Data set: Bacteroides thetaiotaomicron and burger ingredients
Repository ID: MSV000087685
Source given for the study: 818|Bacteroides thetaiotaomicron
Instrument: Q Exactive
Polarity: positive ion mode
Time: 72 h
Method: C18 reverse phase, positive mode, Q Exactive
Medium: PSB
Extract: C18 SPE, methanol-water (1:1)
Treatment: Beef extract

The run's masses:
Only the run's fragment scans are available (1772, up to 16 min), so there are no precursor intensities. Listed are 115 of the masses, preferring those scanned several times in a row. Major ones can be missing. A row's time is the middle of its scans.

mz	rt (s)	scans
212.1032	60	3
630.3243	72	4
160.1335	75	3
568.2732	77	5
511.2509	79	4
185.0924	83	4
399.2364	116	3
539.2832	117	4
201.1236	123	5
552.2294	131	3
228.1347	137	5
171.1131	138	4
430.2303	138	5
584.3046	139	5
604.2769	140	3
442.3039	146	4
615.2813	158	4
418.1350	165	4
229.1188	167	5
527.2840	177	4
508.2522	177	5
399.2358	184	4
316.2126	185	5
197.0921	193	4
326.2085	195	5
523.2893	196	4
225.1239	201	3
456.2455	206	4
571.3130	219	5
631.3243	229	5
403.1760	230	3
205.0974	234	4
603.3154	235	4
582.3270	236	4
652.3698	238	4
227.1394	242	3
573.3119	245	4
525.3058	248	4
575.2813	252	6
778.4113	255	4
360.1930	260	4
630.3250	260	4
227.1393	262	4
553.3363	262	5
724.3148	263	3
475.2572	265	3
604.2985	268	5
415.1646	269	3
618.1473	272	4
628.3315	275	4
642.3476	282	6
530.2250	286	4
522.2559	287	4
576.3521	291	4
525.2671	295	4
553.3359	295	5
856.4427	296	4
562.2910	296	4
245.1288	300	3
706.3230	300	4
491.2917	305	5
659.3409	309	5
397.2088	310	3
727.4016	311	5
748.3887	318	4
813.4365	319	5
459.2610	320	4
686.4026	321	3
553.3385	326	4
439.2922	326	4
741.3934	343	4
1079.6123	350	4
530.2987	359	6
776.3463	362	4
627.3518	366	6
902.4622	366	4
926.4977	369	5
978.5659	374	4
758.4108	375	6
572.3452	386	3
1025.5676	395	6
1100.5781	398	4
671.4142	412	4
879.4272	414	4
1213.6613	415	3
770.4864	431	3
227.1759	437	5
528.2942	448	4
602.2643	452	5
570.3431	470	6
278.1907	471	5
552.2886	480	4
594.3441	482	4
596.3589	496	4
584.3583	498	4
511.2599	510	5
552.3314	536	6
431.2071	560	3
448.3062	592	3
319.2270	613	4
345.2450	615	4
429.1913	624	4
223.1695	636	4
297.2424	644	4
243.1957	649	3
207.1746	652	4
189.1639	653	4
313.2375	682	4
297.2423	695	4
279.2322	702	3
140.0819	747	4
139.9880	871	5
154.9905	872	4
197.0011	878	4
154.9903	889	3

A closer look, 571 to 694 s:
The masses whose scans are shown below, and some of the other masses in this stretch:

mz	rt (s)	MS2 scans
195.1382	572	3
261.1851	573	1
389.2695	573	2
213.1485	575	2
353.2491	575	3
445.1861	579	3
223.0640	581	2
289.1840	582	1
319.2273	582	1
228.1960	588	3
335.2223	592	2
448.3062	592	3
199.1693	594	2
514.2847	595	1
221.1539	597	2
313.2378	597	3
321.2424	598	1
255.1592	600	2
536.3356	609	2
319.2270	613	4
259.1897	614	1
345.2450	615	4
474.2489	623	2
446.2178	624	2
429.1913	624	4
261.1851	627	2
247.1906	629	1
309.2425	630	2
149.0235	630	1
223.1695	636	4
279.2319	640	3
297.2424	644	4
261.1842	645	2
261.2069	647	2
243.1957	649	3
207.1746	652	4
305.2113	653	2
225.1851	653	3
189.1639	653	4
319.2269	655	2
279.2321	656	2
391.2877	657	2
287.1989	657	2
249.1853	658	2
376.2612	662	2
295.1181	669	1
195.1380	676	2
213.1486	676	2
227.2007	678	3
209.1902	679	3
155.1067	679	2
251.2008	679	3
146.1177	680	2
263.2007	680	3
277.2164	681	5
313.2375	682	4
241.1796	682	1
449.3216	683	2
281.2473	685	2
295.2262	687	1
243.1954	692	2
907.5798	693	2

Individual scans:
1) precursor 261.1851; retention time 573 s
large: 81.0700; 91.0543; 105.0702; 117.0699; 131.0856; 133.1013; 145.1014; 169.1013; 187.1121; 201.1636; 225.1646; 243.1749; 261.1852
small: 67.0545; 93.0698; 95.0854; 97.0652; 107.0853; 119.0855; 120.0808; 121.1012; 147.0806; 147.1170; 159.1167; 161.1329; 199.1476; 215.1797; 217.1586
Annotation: Mass differences fit H2O to 243.1749, 2 H2O to 225.1646, CH2O2 to 215.1797, C2H4O2 to 201.1636. Small ions: 161.1329 C12H17+, 159.1167 C12H15+, 147.1170 C11H15+, 145.1014 C11H13+, 133.1013 C10H13+, 131.0856 C10H11+, 121.1012 C9H13+, 119.0855 C9H11+, 117.0699 C9H9+, 107.0853 C8H11+, 105.0702 C8H9+, 97.0652 C6H9O+, 95.0854 C7H11+, 93.0698 C7H9+, 91.0543 C7H7+, 81.0700 C6H9+, 67.0545 C5H7+. Possible markers: 91.0543 (benzyl or tropylium).

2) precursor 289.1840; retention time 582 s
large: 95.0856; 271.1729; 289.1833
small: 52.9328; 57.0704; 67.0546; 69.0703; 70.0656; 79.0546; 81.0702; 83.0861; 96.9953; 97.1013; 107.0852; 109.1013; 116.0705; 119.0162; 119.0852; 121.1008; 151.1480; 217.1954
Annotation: Mass differences fit H2O to 271.1729. Small ions: 151.1480 C11H19+, 109.1013 C8H13+, 97.1013 C7H13+, 95.0856 C7H11+, 83.0861 C6H11+, 81.0702 C6H9+, 79.0546 C6H7+, 70.0656 C4H8N+, 69.0703 C5H9+, 67.0546 C5H7+, 57.0704 C4H9+. Possible markers: 70.0656 (proline immonium).

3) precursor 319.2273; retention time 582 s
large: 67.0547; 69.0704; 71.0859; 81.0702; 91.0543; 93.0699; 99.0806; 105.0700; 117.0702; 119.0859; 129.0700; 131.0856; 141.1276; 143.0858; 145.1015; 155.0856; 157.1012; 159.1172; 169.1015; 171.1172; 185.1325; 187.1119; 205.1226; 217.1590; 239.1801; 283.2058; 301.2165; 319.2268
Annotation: Composition C20H31O3+; not identified further.
Peak formulas, by exact mass:
- 67.0547 C5H7+
- 69.0704 C5H9+
- 71.0859 C5H11+
- 81.0702 C6H9+
- 91.0543 C7H7+
- 93.0699 C7H9+
- 99.0806 C6H11O+
- 105.0700 C8H9+
- 117.0702 C9H9+
- 119.0859 C9H11+
- 129.0700 C10H9+
- 131.0856 C10H11+
- 141.1276 C9H17O+
- 143.0858 C11H11+
- 145.1015 C11H13+
- 155.0856 C12H11+
- 157.1012 C12H13+
- 159.1172 C12H15+
- 169.1015 C13H13+
- 171.1172 C13H15+
- 185.1325 C14H17+
- 187.1119 C13H15O+
- 205.1226 C13H17O2+
- 217.1590 C15H21O+
- 239.1801 C18H23+
- 283.2058 C20H27O+
- 301.2165 C20H29O2+
- 319.2268 C20H31O3+ (precursor)

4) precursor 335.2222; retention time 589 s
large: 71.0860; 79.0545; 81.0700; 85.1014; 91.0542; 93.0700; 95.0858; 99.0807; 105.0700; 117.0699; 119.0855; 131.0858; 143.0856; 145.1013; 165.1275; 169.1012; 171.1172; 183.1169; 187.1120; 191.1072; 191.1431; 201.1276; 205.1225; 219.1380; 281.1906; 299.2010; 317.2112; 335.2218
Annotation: Composition C20H31O4+; not identified further.
Peak formulas, by exact mass:
- 71.0860 C5H11+
- 79.0545 C6H7+
- 81.0700 C6H9+
- 85.1014 C6H13+
- 91.0542 C7H7+
- 93.0700 C7H9+
- 95.0858 C7H11+
- 99.0807 C6H11O+
- 105.0700 C8H9+
- 117.0699 C9H9+
- 119.0855 C9H11+
- 131.0858 C10H11+
- 143.0856 C11H11+
- 145.1013 C11H13+
- 165.1275 C11H17O+
- 169.1012 C13H13+
- 171.1172 C13H15+
- 183.1169 C14H15+
- 187.1120 C13H15O+
- 191.1072 C12H15O2+
- 191.1431 C13H19O+
- 201.1276 C14H17O+
- 205.1225 C13H17O2+
- 219.1380 C14H19O2+
- 281.1906 C20H25O+
- 299.2010 C20H27O2+
- 317.2112 C20H29O3+
- 335.2218 C20H31O4+ (precursor)

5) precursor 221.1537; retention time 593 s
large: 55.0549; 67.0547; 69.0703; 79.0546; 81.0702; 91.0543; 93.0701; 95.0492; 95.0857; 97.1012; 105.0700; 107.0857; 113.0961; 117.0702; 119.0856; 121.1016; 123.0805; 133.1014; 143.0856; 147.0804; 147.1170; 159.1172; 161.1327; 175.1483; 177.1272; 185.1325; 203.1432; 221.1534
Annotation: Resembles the [M+H-H2O]+ spectrum of Walleminone (C=C1CC(O)C(O)C(C)C(=O)CC2C1CC2(C)C, m/z 235.1693); the precursor differs by -CH2. That gives C14H21O2+. Treat the relationship as a lead only.
Peak formulas, by exact mass:
- 55.0549 C4H7+
- 67.0547 C5H7+
- 69.0703 C5H9+
- 79.0546 C6H7+
- 81.0702 C6H9+
- 91.0543 C7H7+
- 93.0701 C7H9+
- 95.0492 C6H7O+
- 95.0857 C7H11+
- 105.0700 C8H9+
- 107.0857 C8H11+
- 117.0702 C9H9+
- 119.0856 C9H11+
- 121.1016 C9H13+
- 123.0805 C8H11O+
- 133.1014 C10H13+
- 143.0856 C11H11+
- 147.0804 C10H11O+
- 147.1170 C11H15+
- 159.1172 C12H15+
- 161.1327 C12H17+
- 175.1483 C13H19+
- 177.1272 C12H17O+
- 185.1325 C14H17+
- 203.1432 C14H19O+
- 221.1534 C14H21O2+ (precursor)

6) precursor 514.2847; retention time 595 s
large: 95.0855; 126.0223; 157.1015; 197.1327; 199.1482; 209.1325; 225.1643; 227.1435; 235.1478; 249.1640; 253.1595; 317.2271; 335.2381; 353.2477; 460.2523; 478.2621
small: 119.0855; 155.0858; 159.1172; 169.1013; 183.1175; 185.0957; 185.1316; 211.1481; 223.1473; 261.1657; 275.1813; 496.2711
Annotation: Tentatively 7-oxo-taurodeoxycholate, CC(CCC(=O)NCCS(=O)(=O)O)C1CCC2C3C(=O)CC4CC(O)CCC4(C)C3CC(O)C12C (C26H43NO7S, [M+H]+). Class: Steroids and steroid derivatives.
Chance of each structure for C26H43NO7S [M+H]+:
- 7-oxo-taurodeoxycholate, CC(CCC(=O)NCCS(=O)(=O)O)C1CCC2C3C(=O)CC4CC(O)CCC4(C)C3CC(O)C12C: 0.53
- none of these: 0.47
Peak formulas, by exact mass:
- 95.0855 C7H11+
- 119.0855 C9H11+
- 126.0223 C2H8NO3S+
- 155.0858 C12H11+
- 157.1015 C12H13+
- 159.1172 C12H15+
- 169.1013 C13H13+
- 183.1175 C14H15+
- 185.0957 C13H13O+
- 197.1327 C15H17+
- 199.1482 C15H19+
- 209.1325 C16H17+
- 211.1481 C16H19+
- 225.1643 C17H21+
- 227.1435 C16H19O+
- 235.1478 C18H19+
- 249.1640 C19H21+
- 253.1595 C18H21O+
- 317.2271 C24H29+
- 335.2381 C24H31O+
- 353.2477 C24H33O2+
- 460.2523 C26H38NO4S+
- 478.2621 C26H40NO5S+

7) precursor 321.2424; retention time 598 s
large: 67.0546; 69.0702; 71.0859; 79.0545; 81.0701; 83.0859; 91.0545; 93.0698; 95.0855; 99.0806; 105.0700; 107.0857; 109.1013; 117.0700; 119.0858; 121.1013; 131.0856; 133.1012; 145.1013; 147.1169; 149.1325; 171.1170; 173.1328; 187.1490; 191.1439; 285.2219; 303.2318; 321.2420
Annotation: Composition C20H33O3+; not identified further.
Peak formulas, by exact mass:
- 67.0546 C5H7+
- 69.0702 C5H9+
- 71.0859 C5H11+
- 79.0545 C6H7+
- 81.0701 C6H9+
- 83.0859 C6H11+
- 91.0545 C7H7+
- 93.0698 C7H9+
- 95.0855 C7H11+
- 99.0806 C6H11O+
- 105.0700 C8H9+
- 107.0857 C8H11+
- 109.1013 C8H13+
- 117.0700 C9H9+
- 119.0858 C9H11+
- 121.1013 C9H13+
- 131.0856 C10H11+
- 133.1012 C10H13+
- 145.1013 C11H13+
- 147.1169 C11H15+
- 149.1325 C11H17+
- 171.1170 C13H15+
- 173.1328 C13H17+
- 187.1490 C14H19+
- 191.1439 C13H19O+
- 285.2219 C20H29O+
- 303.2318 C20H31O2+
- 321.2420 C20H33O3+ (precursor)

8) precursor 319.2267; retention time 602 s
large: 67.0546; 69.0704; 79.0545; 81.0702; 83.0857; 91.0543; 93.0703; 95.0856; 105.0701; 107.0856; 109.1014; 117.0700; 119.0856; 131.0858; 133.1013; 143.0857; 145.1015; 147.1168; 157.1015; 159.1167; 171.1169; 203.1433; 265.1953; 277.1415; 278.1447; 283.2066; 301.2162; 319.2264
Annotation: Composition C20H31O3+; not identified further.
Peak formulas, by exact mass:
- 67.0546 C5H7+
- 69.0704 C5H9+
- 79.0545 C6H7+
- 81.0702 C6H9+
- 83.0857 C6H11+
- 91.0543 C7H7+
- 93.0703 C7H9+
- 95.0856 C7H11+
- 105.0701 C8H9+
- 107.0856 C8H11+
- 109.1014 C8H13+
- 117.0700 C9H9+
- 119.0856 C9H11+
- 131.0858 C10H11+
- 133.1013 C10H13+
- 143.0857 C11H11+
- 145.1015 C11H13+
- 147.1168 C11H15+
- 157.1015 C12H13+
- 159.1167 C12H15+
- 171.1169 C13H15+
- 203.1433 C14H19O+
- 265.1953 C20H25+
- 283.2066 C20H27O+
- 301.2162 C20H29O2+
- 319.2264 C20H31O3+ (precursor)

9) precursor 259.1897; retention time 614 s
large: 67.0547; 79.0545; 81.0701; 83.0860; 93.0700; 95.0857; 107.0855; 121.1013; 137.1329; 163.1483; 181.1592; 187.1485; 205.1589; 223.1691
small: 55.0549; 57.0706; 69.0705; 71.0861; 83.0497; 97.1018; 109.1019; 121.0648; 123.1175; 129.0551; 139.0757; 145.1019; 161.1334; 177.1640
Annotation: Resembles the [M+H]+ spectrum of Brassylic acid (O=C(O)CCCCCCCCCCCC(=O)O, m/z 245.1747); the precursor differs by +CH2. That gives C14H26O4 ([M+H]+). Treat the relationship as a lead only.
Peak formulas, by exact mass:
- 55.0549 C4H7+
- 57.0706 C4H9+
- 67.0547 C5H7+
- 69.0705 C5H9+
- 71.0861 C5H11+
- 79.0545 C6H7+
- 81.0701 C6H9+
- 83.0497 C5H7O+
- 83.0860 C6H11+
- 93.0700 C7H9+
- 95.0857 C7H11+
- 97.1018 C7H13+
- 107.0855 C8H11+
- 109.1019 C8H13+
- 121.1013 C9H13+
- 123.1175 C9H15+
- 137.1329 C10H17+
- 145.1019 C11H13+
- 161.1334 C12H17+
- 163.1483 C12H19+
- 177.1640 C13H21+
- 181.1592 C12H21O+
- 187.1485 C14H19+
- 205.1589 C14H21O+
- 223.1691 C14H23O2+

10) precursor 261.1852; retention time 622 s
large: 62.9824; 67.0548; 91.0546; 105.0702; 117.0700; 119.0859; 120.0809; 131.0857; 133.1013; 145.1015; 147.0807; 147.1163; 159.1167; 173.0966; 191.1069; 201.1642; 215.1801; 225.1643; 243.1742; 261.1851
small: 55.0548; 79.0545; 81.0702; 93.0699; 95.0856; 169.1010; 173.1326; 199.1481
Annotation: Precursor ion composition C17H25O2+; no structure assigned.
Peak formulas, by exact mass:
- 55.0548 C4H7+
- 67.0548 C5H7+
- 79.0545 C6H7+
- 81.0702 C6H9+
- 91.0546 C7H7+
- 93.0699 C7H9+
- 95.0856 C7H11+
- 105.0702 C8H9+
- 117.0700 C9H9+
- 119.0859 C9H11+
- 131.0857 C10H11+
- 133.1013 C10H13+
- 145.1015 C11H13+
- 147.0807 C10H11O+
- 147.1163 C11H15+
- 159.1167 C12H15+
- 173.0966 C12H13O+
- 173.1326 C13H17+
- 191.1069 C12H15O2+
- 199.1481 C15H19+
- 201.1642 C15H21+
- 215.1801 C16H23+
- 225.1643 C17H21+
- 243.1742 C17H23O+
- 261.1851 C17H25O2+ (precursor)

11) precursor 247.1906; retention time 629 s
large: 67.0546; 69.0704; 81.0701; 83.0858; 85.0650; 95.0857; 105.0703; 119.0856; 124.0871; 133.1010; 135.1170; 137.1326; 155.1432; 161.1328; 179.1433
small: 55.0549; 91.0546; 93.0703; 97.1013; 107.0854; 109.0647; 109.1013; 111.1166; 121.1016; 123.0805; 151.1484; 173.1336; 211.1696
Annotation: C13H27O4+; most likely C13H26O4 as [M+H]+. No structure assigned.
Peak formulas, by exact mass:
- 55.0549 C4H7+
- 67.0546 C5H7+
- 69.0704 C5H9+
- 81.0701 C6H9+
- 83.0858 C6H11+
- 85.0650 C5H9O+
- 91.0546 C7H7+
- 93.0703 C7H9+
- 95.0857 C7H11+
- 97.1013 C7H13+
- 105.0703 C8H9+
- 107.0854 C8H11+
- 109.0647 C7H9O+
- 109.1013 C8H13+
- 111.1166 C8H15+
- 119.0856 C9H11+
- 121.1016 C9H13+
- 123.0805 C8H11O+
- 133.1010 C10H13+
- 135.1170 C10H15+
- 137.1326 C10H17+
- 151.1484 C11H19+
- 155.1432 C10H19O+
- 161.1328 C12H17+
- 179.1433 C12H19O+
- 211.1696 C13H23O2+

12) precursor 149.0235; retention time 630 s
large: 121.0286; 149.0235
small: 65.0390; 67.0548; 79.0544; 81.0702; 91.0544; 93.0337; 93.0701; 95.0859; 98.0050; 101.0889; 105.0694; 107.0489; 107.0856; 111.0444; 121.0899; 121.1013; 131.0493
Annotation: Composition C8H5O3+; not identified further.
Peak formulas, by exact mass:
- 65.0390 C5H5+
- 93.0337 C6H5O+
- 121.0286 C7H5O2+
- 149.0235 C8H5O3+ (precursor)

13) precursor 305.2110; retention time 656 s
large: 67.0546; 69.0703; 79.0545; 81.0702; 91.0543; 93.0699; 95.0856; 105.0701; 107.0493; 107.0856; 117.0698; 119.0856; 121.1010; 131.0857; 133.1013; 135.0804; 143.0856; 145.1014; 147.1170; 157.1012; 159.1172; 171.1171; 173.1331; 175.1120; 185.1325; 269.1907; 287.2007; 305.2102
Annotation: Tentatively the lipid MG 16:4 (C19H30O4, [M+H-H2O]+).
Peak formulas, by exact mass:
- 67.0546 C5H7+
- 69.0703 C5H9+
- 79.0545 C6H7+
- 81.0702 C6H9+
- 91.0543 C7H7+
- 93.0699 C7H9+
- 95.0856 C7H11+
- 105.0701 C8H9+
- 107.0493 C7H7O+
- 107.0856 C8H11+
- 117.0698 C9H9+
- 119.0856 C9H11+
- 121.1010 C9H13+
- 131.0857 C10H11+
- 133.1013 C10H13+
- 135.0804 C9H11O+
- 143.0856 C11H11+
- 145.1014 C11H13+
- 147.1170 C11H15+
- 157.1012 C12H13+
- 159.1172 C12H15+
- 171.1171 C13H15+
- 173.1331 C13H17+
- 175.1120 C12H15O+
- 185.1325 C14H17+
- 269.1907 C19H25O+
- 287.2007 C19H27O2+
- 305.2102 C19H29O3+ (precursor)

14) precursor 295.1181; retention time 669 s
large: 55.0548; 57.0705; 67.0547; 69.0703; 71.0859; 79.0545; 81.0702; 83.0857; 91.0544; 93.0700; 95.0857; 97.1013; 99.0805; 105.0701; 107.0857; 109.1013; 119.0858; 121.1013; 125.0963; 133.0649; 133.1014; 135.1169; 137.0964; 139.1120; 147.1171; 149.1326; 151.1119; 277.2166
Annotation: Tentatively Tutin, C=C(C)C1C2OC(=O)C1C1(O)C3OC3C3(CO3)C1(C)C2O (C15H18O6, [M+H]+).
Chance of each structure for C15H18O6 [M+H]+:
- Tutin, C=C(C)C1C2OC(=O)C1C1(O)C3OC3C3(CO3)C1(C)C2O: 0.58
- Corianin, C=C(C)C1C2OC(=O)C1C1(O)C3OC3C3(O)COC2C31C: 0.18
- none of these: 0.24
Peak formulas, by exact mass:
- 55.0548 C4H7+
- 57.0705 C4H9+
- 67.0547 C5H7+
- 69.0703 C5H9+
- 71.0859 C5H11+
- 79.0545 C6H7+
- 81.0702 C6H9+
- 83.0857 C6H11+
- 91.0544 C7H7+
- 93.0700 C7H9+
- 95.0857 C7H11+
- 97.1013 C7H13+
- 99.0805 C6H11O+
- 105.0701 C8H9+
- 107.0857 C8H11+
- 109.1013 C8H13+
- 119.0858 C9H11+
- 121.1013 C9H13+
- 125.0963 C8H13O+
- 133.0649 C9H9O+
- 133.1014 C10H13+
- 135.1169 C10H15+
- 137.0964 C9H13O+
- 139.1120 C9H15O+
- 147.1171 C11H15+
- 149.1326 C11H17+
- 151.1119 C10H15O+

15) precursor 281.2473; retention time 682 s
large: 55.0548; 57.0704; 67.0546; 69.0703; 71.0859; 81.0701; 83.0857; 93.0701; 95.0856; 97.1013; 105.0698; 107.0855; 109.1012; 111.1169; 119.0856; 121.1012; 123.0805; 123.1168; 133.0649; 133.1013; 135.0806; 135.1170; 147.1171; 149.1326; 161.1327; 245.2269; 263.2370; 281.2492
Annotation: Composition C18H33O2+; not identified further. Class: Fatty Acyls.
Peak formulas, by exact mass:
- 55.0548 C4H7+
- 57.0704 C4H9+
- 67.0546 C5H7+
- 69.0703 C5H9+
- 71.0859 C5H11+
- 81.0701 C6H9+
- 83.0857 C6H11+
- 93.0701 C7H9+
- 95.0856 C7H11+
- 97.1013 C7H13+
- 105.0698 C8H9+
- 107.0855 C8H11+
- 109.1012 C8H13+
- 111.1169 C8H15+
- 119.0856 C9H11+
- 121.1012 C9H13+
- 123.0805 C8H11O+
- 123.1168 C9H15+
- 133.1013 C10H13+
- 135.0806 C9H11O+
- 135.1170 C10H15+
- 147.1171 C11H15+
- 149.1326 C11H17+
- 245.2269 C18H29+
- 263.2370 C18H31O+
- 281.2492 C18H33O2+ (precursor)

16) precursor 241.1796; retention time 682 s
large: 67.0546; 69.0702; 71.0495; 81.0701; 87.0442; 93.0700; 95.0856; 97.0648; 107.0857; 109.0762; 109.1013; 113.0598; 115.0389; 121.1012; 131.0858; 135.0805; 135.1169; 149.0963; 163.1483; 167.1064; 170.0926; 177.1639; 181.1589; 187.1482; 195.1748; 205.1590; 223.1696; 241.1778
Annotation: Composition C14H25O3+; not identified further.
Peak formulas, by exact mass:
- 67.0546 C5H7+
- 69.0702 C5H9+
- 71.0495 C4H7O+
- 81.0701 C6H9+
- 87.0442 C4H7O2+
- 93.0700 C7H9+
- 95.0856 C7H11+
- 97.0648 C6H9O+
- 107.0857 C8H11+
- 109.1013 C8H13+
- 113.0598 C6H9O2+
- 115.0389 C5H7O3+
- 121.1012 C9H13+
- 131.0858 C10H11+
- 135.1169 C10H15+
- 163.1483 C12H19+
- 167.1064 C10H15O2+
- 177.1639 C13H21+
- 181.1589 C12H21O+
- 187.1482 C14H19+
- 195.1748 C13H23O+
- 205.1590 C14H21O+
- 223.1696 C14H23O2+
- 241.1778 C14H25O3+ (precursor)

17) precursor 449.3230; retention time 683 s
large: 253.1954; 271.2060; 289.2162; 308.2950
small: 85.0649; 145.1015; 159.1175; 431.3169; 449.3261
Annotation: Candidate ion formulas, none certain: C22H45N2O7+, score 0.28. Small ions: 145.1015 C11H13+.

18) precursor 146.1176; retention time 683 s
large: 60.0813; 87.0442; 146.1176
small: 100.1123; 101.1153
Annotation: Composition C7H16NO2+; not identified further.
Peak formulas, by exact mass:
- 60.0813 C3H10N+
- 87.0442 C4H7O2+
- 146.1176 C7H16NO2+ (precursor)

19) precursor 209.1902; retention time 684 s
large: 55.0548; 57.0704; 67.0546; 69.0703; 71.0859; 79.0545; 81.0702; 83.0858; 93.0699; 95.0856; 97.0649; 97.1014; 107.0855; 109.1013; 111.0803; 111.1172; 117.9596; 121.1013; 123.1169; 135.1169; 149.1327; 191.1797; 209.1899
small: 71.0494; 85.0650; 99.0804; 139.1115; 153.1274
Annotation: Composition C14H25O+; not identified further. Class: Fatty Acyls.
Peak formulas, by exact mass:
- 55.0548 C4H7+
- 57.0704 C4H9+
- 67.0546 C5H7+
- 69.0703 C5H9+
- 71.0494 C4H7O+
- 71.0859 C5H11+
- 79.0545 C6H7+
- 81.0702 C6H9+
- 83.0858 C6H11+
- 85.0650 C5H9O+
- 93.0699 C7H9+
- 95.0856 C7H11+
- 97.0649 C6H9O+
- 97.1014 C7H13+
- 99.0804 C6H11O+
- 107.0855 C8H11+
- 109.1013 C8H13+
- 111.0803 C7H11O+
- 111.1172 C8H15+
- 121.1013 C9H13+
- 123.1169 C9H15+
- 135.1169 C10H15+
- 139.1115 C9H15O+
- 149.1327 C11H17+
- 153.1274 C10H17O+
- 191.1797 C14H23+
- 209.1899 C14H25O+ (precursor)

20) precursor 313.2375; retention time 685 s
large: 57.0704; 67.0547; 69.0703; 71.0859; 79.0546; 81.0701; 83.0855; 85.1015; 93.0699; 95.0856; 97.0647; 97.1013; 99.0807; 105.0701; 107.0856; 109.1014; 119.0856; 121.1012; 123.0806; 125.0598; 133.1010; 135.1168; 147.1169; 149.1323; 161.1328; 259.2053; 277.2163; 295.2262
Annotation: Composition C18H33O4+; not identified further.
Peak formulas, by exact mass:
- 57.0704 C4H9+
- 67.0547 C5H7+
- 69.0703 C5H9+
- 71.0859 C5H11+
- 79.0546 C6H7+
- 81.0701 C6H9+
- 83.0855 C6H11+
- 85.1015 C6H13+
- 93.0699 C7H9+
- 95.0856 C7H11+
- 97.0647 C6H9O+
- 97.1013 C7H13+
- 99.0807 C6H11O+
- 105.0701 C8H9+
- 107.0856 C8H11+
- 109.1014 C8H13+
- 119.0856 C9H11+
- 121.1012 C9H13+
- 123.0806 C8H11O+
- 125.0598 C7H9O2+
- 133.1010 C10H13+
- 135.1168 C10H15+
- 147.1169 C11H15+
- 149.1323 C11H17+
- 161.1328 C12H17+
- 259.2053 C18H27O+
- 277.2163 C18H29O2+
- 295.2262 C18H31O3+

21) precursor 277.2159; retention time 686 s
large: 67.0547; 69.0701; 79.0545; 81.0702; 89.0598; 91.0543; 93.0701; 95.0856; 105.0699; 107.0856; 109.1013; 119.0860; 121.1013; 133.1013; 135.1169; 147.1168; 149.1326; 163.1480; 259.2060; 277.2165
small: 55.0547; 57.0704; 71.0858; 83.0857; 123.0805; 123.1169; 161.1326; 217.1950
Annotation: Composition C18H29O2+; not identified further. Class: Fatty Acyls.
Peak formulas, by exact mass:
- 55.0547 C4H7+
- 57.0704 C4H9+
- 67.0547 C5H7+
- 69.0701 C5H9+
- 71.0858 C5H11+
- 79.0545 C6H7+
- 81.0702 C6H9+
- 83.0857 C6H11+
- 91.0543 C7H7+
- 93.0701 C7H9+
- 95.0856 C7H11+
- 105.0699 C8H9+
- 107.0856 C8H11+
- 109.1013 C8H13+
- 119.0860 C9H11+
- 121.1013 C9H13+
- 123.0805 C8H11O+
- 123.1169 C9H15+
- 133.1013 C10H13+
- 135.1169 C10H15+
- 147.1168 C11H15+
- 149.1326 C11H17+
- 161.1326 C12H17+
- 163.1480 C12H19+
- 217.1950 C16H25+
- 259.2060 C18H27O+
- 277.2165 C18H29O2+ (precursor)

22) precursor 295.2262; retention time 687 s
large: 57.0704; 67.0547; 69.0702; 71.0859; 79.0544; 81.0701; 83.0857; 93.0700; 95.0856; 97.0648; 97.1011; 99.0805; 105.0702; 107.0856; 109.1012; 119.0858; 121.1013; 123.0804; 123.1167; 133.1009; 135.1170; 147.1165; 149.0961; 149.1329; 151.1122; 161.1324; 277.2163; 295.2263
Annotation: Composition C18H31O3+; not identified further.
Peak formulas, by exact mass:
- 57.0704 C4H9+
- 67.0547 C5H7+
- 69.0702 C5H9+
- 71.0859 C5H11+
- 79.0544 C6H7+
- 81.0701 C6H9+
- 83.0857 C6H11+
- 93.0700 C7H9+
- 95.0856 C7H11+
- 97.0648 C6H9O+
- 97.1011 C7H13+
- 99.0805 C6H11O+
- 105.0702 C8H9+
- 107.0856 C8H11+
- 109.1012 C8H13+
- 119.0858 C9H11+
- 121.1013 C9H13+
- 123.0804 C8H11O+
- 123.1167 C9H15+
- 133.1009 C10H13+
- 135.1170 C10H15+
- 147.1165 C11H15+
- 149.0961 C10H13O+
- 149.1329 C11H17+
- 151.1122 C10H15O+
- 161.1324 C12H17+
- 277.2163 C18H29O2+
- 295.2263 C18H31O3+ (precursor)

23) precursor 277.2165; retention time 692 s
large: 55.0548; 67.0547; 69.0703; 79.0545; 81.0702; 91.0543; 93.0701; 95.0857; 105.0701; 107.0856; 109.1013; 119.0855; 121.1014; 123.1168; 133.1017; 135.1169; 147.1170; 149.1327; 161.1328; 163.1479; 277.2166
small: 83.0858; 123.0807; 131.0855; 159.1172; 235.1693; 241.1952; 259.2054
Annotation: Composition C18H29O2+; not identified further.
Peak formulas, by exact mass:
- 55.0548 C4H7+
- 67.0547 C5H7+
- 69.0703 C5H9+
- 79.0545 C6H7+
- 81.0702 C6H9+
- 83.0858 C6H11+
- 91.0543 C7H7+
- 93.0701 C7H9+
- 95.0857 C7H11+
- 105.0701 C8H9+
- 107.0856 C8H11+
- 109.1013 C8H13+
- 119.0855 C9H11+
- 121.1014 C9H13+
- 123.0807 C8H11O+
- 123.1168 C9H15+
- 131.0855 C10H11+
- 133.1017 C10H13+
- 135.1169 C10H15+
- 147.1170 C11H15+
- 149.1327 C11H17+
- 159.1172 C12H15+
- 161.1328 C12H17+
- 163.1479 C12H19+
- 235.1693 C15H23O2+
- 241.1952 C18H25+
- 259.2054 C18H27O+
- 277.2166 C18H29O2+ (precursor)

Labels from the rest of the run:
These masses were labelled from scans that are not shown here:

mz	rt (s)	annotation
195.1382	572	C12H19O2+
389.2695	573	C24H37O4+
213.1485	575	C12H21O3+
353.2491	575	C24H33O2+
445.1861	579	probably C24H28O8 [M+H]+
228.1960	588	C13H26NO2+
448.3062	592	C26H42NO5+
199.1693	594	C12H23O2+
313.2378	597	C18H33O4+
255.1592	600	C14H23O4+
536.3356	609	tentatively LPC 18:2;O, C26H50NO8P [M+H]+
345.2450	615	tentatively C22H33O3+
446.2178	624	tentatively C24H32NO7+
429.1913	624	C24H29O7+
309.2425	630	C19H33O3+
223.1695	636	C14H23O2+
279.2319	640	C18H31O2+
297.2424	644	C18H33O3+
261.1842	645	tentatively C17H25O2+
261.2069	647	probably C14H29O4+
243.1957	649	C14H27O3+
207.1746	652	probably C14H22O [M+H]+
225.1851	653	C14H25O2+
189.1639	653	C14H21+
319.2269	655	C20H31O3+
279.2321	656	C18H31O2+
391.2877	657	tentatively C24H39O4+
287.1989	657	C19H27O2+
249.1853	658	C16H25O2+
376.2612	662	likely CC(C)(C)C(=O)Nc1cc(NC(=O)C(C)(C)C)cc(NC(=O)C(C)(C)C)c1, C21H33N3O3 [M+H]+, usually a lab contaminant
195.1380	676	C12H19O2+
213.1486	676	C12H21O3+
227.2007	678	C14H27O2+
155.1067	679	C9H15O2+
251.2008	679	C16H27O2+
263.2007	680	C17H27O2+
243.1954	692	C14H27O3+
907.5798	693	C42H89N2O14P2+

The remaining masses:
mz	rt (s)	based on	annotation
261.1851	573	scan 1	no label
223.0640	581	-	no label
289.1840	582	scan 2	no label
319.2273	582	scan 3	C20H31O3+
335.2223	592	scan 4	C20H31O4+
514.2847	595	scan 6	tentatively 7-oxo-taurodeoxycholate, C26H43NO7S [M+H]+
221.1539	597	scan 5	C14H21O2+
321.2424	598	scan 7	C20H33O3+
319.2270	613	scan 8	C20H31O3+
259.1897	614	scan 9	probably C14H26O4 [M+H]+
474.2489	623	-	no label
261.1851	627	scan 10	C17H25O2+
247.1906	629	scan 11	probably C13H26O4 [M+H]+
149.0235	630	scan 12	C8H5O3+
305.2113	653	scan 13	tentatively MG 16:4, C19H30O4 [M+H-H2O]+
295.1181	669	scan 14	tentatively Tutin, C15H18O6 [M+H]+
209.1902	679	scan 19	C14H25O+
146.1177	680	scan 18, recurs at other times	C7H16NO2+ (perhaps background, or a peak's tail)
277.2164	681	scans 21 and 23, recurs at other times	C18H29O2+ (perhaps background, or a peak's tail)
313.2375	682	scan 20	C18H33O4+
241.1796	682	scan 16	C14H25O3+
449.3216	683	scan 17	no label
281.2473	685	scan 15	C18H33O2+
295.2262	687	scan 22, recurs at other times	C18H31O3+ (perhaps background, or a peak's tail)